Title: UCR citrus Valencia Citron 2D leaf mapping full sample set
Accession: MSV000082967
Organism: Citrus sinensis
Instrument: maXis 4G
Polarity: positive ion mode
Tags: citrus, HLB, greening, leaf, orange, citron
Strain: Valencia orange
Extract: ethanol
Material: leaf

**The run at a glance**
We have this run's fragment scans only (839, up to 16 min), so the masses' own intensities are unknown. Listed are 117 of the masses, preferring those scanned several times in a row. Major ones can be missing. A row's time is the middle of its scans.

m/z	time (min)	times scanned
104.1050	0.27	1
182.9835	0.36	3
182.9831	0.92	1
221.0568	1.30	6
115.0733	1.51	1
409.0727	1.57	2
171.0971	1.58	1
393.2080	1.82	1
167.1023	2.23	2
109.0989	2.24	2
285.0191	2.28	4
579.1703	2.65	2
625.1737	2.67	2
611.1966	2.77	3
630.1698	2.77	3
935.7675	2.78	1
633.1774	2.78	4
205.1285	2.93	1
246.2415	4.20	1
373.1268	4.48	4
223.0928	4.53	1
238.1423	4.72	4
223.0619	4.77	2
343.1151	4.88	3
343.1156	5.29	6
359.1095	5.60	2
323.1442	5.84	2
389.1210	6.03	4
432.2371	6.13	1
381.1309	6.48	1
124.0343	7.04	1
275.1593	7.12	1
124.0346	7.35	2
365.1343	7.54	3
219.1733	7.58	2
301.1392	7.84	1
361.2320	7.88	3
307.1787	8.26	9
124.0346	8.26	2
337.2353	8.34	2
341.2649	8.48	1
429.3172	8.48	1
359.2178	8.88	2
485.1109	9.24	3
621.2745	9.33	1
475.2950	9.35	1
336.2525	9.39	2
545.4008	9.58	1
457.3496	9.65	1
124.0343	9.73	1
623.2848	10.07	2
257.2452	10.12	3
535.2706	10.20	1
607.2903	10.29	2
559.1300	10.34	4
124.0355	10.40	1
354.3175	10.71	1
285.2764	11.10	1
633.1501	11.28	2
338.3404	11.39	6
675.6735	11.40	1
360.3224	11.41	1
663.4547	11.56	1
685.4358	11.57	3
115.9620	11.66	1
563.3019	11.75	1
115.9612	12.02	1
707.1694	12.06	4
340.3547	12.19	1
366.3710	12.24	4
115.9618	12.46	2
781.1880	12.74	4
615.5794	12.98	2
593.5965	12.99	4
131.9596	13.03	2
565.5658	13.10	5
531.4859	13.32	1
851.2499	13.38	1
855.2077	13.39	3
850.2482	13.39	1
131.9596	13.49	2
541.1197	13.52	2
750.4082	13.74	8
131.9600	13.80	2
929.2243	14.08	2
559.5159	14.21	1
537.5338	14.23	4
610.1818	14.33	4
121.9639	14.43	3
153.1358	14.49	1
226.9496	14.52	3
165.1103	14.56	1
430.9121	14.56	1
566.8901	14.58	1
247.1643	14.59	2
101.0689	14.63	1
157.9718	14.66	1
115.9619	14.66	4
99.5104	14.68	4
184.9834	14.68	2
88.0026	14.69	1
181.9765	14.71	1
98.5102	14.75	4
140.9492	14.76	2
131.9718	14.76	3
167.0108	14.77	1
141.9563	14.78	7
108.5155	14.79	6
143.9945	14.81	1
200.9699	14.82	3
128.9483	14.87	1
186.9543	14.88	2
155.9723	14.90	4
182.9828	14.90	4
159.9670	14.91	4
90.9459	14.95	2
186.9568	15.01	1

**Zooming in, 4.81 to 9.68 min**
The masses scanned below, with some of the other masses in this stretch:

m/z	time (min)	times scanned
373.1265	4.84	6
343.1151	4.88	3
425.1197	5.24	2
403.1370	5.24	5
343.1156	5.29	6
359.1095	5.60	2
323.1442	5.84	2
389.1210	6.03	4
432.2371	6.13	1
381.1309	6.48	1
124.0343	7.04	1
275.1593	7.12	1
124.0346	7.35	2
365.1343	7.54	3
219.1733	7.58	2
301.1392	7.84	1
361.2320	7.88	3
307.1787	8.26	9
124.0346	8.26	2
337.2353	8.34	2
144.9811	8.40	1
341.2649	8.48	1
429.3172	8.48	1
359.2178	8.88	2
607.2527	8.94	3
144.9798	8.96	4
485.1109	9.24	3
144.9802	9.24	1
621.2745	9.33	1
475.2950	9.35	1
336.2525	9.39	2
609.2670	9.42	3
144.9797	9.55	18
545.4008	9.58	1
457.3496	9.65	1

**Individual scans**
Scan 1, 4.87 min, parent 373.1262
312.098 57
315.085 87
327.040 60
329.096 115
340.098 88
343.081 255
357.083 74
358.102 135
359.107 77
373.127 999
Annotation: C20H21O7+; most likely C20H20O7 as [M+H]+. No structure assigned.

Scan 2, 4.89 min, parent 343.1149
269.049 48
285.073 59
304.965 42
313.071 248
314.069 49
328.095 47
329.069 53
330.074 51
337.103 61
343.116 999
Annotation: The ion is C19H19O6+. A better scan would help confirm this.

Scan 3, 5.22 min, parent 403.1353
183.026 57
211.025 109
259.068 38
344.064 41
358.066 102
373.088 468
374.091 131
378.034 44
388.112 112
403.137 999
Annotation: Tentatively Nobiletin, COc1ccc(-c2cc(=O)c3c(OC)c(OC)c(OC)c(OC)c3o2)cc1OC or a related isomer (C21H22O8, [M+H]+). Likely class: Flavonoids.
Assigned peaks:
  403.137 = C21H23O8+ (precursor)
  373.088 = C19H17O8+ (C2H6 lost)
  211.025 = C9H7O6+
Chance of each structure for C21H22O8 [M+H]+:
  Nobiletin, COc1ccc(-c2cc(=O)c3c(OC)c(OC)c(OC)c(OC)c3o2)cc1OC (11%)
  other (89%)

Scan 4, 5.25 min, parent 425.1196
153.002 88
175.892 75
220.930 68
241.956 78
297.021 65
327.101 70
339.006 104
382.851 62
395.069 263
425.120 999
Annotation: Elutes with scan 3, and the two masses fit one molecule, C21H22O8, as [M+H]+ there and [M+Na]+ here. The ion is then C21H22NaO8+.

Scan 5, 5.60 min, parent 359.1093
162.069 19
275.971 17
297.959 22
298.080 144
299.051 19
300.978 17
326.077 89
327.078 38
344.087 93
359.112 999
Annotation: The ion is C19H19O7+. A better scan would help confirm this.

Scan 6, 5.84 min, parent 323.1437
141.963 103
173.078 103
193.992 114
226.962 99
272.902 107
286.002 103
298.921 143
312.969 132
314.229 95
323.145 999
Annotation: Best ion formula, uncertain: C15H24NaO6+. Another ion of the same compound would help confirm this.

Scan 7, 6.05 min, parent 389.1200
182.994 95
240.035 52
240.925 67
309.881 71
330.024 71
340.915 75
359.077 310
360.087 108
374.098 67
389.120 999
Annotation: The ion is C20H21O8+. A better scan would help confirm this.

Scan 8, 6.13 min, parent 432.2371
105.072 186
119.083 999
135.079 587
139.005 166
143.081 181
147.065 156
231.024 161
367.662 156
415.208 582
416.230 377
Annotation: Best ion formula, uncertain: C24H34NO6+. Some main peaks are unassigned, so the spectrum may be mixed.

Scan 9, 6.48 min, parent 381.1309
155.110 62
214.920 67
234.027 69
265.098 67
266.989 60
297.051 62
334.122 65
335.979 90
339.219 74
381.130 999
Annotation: Best ion formula, uncertain: C20H22NaO6+.

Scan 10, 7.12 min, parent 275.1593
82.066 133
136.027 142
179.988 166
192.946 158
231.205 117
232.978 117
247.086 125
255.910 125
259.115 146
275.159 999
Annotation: Best ion formula, uncertain: C15H24NaO3+. Another ion of the same compound would help confirm this.

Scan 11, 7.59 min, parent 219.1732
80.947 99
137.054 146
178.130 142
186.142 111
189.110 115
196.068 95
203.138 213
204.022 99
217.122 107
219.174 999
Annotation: Best ion formula, uncertain: C15H23O+. A better scan would help confirm this.

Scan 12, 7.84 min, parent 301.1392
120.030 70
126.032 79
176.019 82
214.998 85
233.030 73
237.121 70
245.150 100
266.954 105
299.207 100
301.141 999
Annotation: Best ion formula, uncertain: C16H22NaO4+. A better scan would help confirm this.

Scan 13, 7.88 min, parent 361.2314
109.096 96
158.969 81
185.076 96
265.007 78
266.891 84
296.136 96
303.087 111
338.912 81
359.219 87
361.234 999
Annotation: Best ion formula, uncertain: C20H34NaO4+. A better scan would help confirm this.

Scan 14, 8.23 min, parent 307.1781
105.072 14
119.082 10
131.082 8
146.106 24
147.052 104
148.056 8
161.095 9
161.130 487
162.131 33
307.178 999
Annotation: The ion is C20H23N2O+. A better scan would help confirm this.

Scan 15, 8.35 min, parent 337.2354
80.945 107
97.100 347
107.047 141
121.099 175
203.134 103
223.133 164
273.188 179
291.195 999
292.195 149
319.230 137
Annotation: The ion is C20H33O4+. A better scan would help confirm this.
Assigned peaks:
  291.195 = C18H27O3+ (C2H6O lost)
  223.133 = C13H19O3+
  97.100 = C7H13+

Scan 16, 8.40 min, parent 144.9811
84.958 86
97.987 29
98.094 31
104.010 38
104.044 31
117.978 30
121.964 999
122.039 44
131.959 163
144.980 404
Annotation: Reads as inorganic or metal-containing ion.

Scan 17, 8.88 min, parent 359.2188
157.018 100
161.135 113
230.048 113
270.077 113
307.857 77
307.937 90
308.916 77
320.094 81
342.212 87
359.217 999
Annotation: The ion is C20H32NaO4+. A better scan would help confirm this.

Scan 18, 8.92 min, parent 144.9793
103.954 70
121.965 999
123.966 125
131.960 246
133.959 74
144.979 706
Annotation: Reads as inorganic or metal-containing ion. A better scan would help confirm this.

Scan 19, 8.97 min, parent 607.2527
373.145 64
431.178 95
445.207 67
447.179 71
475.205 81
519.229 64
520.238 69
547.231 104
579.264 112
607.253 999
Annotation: Best ion formula, uncertain: C35H35N4O6+. A better scan would help confirm this.
Assigned peaks:
  607.253 = C35H35N4O6+ (precursor)
  547.231 = C33H31N4O4+ (C2H4O2 lost)
  519.229 = C33H31N2O4+ (C2H4N2O2 lost)

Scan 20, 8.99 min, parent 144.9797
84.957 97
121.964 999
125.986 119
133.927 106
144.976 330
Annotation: Reads as inorganic or metal-containing ion. A better scan would help confirm this.

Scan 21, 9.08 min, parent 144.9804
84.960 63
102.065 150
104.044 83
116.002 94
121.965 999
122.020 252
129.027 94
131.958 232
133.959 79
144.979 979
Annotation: Reads as inorganic or metal-containing ion.

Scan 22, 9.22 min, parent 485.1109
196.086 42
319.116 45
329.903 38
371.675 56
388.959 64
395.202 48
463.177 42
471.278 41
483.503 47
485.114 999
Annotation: Best ion formula, uncertain: C23H21F3N2NaO3S+. Another ion of the same compound would help confirm this.

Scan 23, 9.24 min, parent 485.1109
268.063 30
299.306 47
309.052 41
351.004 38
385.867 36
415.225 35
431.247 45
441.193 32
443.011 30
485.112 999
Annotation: The ion is C23H21F3N2NaO3S+. Another ion of the same compound would help confirm this.

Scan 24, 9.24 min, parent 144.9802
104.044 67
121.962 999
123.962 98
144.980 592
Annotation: Reads as inorganic or metal-containing ion.

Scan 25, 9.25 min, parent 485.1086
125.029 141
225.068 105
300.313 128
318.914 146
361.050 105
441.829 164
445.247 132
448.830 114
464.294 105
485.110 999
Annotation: Best ion formula, uncertain: C23H21F3N2NaO3S+. Another ion of the same compound would help confirm this.

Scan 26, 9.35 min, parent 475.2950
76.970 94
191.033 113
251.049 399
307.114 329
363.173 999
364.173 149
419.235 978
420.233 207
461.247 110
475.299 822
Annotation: Tentatively bis(2,4-ditert-butylphenyl) hydrogen phosphate, CC(C)(C)c1ccc(OP(=O)(O)Oc2ccc(C(C)(C)C)cc2C(C)(C)C)c(C(C)(C)C)c1 (C28H43O4P, [M+H]+). A better scan would help confirm this.
Assigned peaks:
  475.299 = C28H44O4P+ (precursor)
  419.235 = C24H36O4P+ (C4H8 lost)
  363.173 = C20H28O4P+
Chance of each structure for C28H43O4P [M+H]+:
  bis(2,4-ditert-butylphenyl) hydrogen phosphate, CC(C)(C)c1ccc(OP(=O)(O)Oc2ccc(C(C)(C)C)cc2C(C)(C)C)c(C(C)(C)C)c1 (53%)
  bis(3,5-ditert-butylphenyl) hydrogen phosphate, CC(C)(C)c1cc(OP(=O)(O)Oc2cc(C(C)(C)C)cc(C(C)(C)C)c2)cc(C(C)(C)C)c1 (3%)
  other (44%)

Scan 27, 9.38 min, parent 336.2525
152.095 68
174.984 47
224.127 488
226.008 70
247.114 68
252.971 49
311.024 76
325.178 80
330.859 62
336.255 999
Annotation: C20H34NO3+; most likely C20H33NO3 as [M+H]+. No structure assigned. A better scan would help confirm this.
Assigned peaks:
  336.255 = C20H34NO3+ (precursor)
  224.127 = C12H18NO3+

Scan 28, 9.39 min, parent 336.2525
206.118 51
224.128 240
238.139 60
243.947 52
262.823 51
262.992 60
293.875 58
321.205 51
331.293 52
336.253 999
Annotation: Best ion formula, uncertain: C20H34NO3+.

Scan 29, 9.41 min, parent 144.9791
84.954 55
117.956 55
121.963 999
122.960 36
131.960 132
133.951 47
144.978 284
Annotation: Reads as inorganic or metal-containing ion. A better scan would help confirm this.

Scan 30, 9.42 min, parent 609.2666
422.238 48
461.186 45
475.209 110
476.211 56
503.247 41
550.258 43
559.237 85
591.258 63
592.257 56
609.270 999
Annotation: Best ion formula, uncertain: C35H37N4O6+. A better scan would help confirm this.
Assigned peaks:
  609.270 = C35H37N4O6+ (precursor)
  591.258 = C35H35N4O5+ (H2O lost)
  559.237 = C34H31N4O4+
  503.247 = C32H31N4O2+
  476.211 = C34H26N3+
  461.186 = C30H25N2O3+

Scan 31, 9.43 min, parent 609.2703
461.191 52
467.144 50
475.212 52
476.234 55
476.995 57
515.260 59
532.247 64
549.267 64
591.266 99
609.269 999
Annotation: Best ion formula, uncertain: C35H37N4O6+. A better scan would help confirm this.
Assigned peaks:
  609.269 = C35H37N4O6+ (precursor)
  476.234 = C31H30N3O2+
  467.144 = C29H23O6+
  461.191 = C28H29O6+

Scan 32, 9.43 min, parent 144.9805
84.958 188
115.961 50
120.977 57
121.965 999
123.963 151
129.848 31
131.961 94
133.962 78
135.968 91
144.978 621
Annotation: Reads as inorganic or metal-containing ion.

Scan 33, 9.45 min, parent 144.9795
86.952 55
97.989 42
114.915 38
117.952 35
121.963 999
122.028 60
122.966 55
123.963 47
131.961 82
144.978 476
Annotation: Reads as inorganic or metal-containing ion.

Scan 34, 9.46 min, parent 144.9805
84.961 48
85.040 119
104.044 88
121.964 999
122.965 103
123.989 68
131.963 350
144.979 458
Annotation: Best ion formula, uncertain: C2H7ClO3P+. A better scan would help confirm this. Some main peaks are unassigned, so the spectrum may be mixed.

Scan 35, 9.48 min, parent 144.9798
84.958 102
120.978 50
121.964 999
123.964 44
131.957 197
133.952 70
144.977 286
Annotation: Reads as inorganic or metal-containing ion. A better scan would help confirm this.

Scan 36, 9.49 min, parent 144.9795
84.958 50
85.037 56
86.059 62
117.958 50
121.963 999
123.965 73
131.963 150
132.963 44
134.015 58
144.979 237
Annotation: Reads as inorganic or metal-containing ion.

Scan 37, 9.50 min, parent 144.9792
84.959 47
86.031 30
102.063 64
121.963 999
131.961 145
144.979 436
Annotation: Reads as inorganic or metal-containing ion. A better scan would help confirm this.

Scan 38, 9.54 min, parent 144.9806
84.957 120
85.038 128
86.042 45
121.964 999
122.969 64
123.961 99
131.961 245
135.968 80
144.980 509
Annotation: Reads as inorganic or metal-containing ion.

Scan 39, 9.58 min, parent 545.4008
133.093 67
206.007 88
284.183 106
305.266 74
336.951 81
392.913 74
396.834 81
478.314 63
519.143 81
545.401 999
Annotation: The ion is C28H58NaO8+. Another ion of the same compound would help confirm this.

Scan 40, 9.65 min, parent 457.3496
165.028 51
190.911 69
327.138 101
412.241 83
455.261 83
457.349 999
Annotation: The ion is C24H50NaO6+. Another ion of the same compound would help confirm this.

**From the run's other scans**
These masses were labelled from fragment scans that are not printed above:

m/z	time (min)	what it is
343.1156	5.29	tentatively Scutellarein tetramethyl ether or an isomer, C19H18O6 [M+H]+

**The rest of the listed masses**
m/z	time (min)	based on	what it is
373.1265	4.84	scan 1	probably C20H20O7 [M+H]+
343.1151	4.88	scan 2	probably C19H19O6+
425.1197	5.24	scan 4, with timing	probably [M+Na]+ of the molecule that gives 403.1370 (tentatively Nobiletin or an isomer)
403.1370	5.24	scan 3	tentatively Nobiletin or an isomer, C21H22O8 [M+H]+
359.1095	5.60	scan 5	probably C19H19O7+
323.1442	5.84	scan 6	tentatively C15H24NaO6+
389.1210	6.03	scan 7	probably C20H21O8+
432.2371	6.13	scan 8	tentatively C24H34NO6+ (the spectrum may be mixed)
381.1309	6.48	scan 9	tentatively C20H22NaO6+
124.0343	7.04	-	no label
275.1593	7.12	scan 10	tentatively C15H24NaO3+
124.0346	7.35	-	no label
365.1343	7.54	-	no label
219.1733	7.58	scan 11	tentatively C15H23O+
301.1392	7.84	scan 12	tentatively C16H22NaO4+
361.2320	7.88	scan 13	tentatively C20H34NaO4+
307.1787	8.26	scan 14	probably C20H23N2O+
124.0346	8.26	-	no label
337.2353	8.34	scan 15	probably C20H33O4+
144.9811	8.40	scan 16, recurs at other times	probably an inorganic or metal-containing ion (perhaps background, or a peak's tail)
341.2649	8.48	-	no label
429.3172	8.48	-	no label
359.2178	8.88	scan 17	probably C20H32NaO4+
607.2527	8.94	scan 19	tentatively C35H35N4O6+
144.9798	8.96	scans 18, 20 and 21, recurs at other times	probably an inorganic or metal-containing ion (perhaps background, or a peak's tail)
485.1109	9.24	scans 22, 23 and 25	tentatively C23H21F3N2NaO3S+
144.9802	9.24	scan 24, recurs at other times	probably an inorganic or metal-containing ion (perhaps background, or a peak's tail)
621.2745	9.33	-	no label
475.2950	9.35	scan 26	tentatively bis(2,4-ditert-butylphenyl) hydrogen phosphate, C28H43O4P [M+H]+, usually a lab contaminant
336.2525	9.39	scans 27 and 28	probably C20H33NO3 [M+H]+
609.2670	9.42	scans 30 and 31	tentatively C35H37N4O6+
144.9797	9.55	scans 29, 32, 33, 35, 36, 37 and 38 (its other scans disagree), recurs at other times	probably an inorganic or metal-containing ion (perhaps background, or a peak's tail)
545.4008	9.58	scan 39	probably C28H58NaO8+
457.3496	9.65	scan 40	probably C24H50NaO6+

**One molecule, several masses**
- At 5.24 min, 2 masses probably come from one molecule, tentatively Nobiletin or an isomer (C21H22O8): 403.1370 [M+H]+ and 425.1197 [M+Na]+.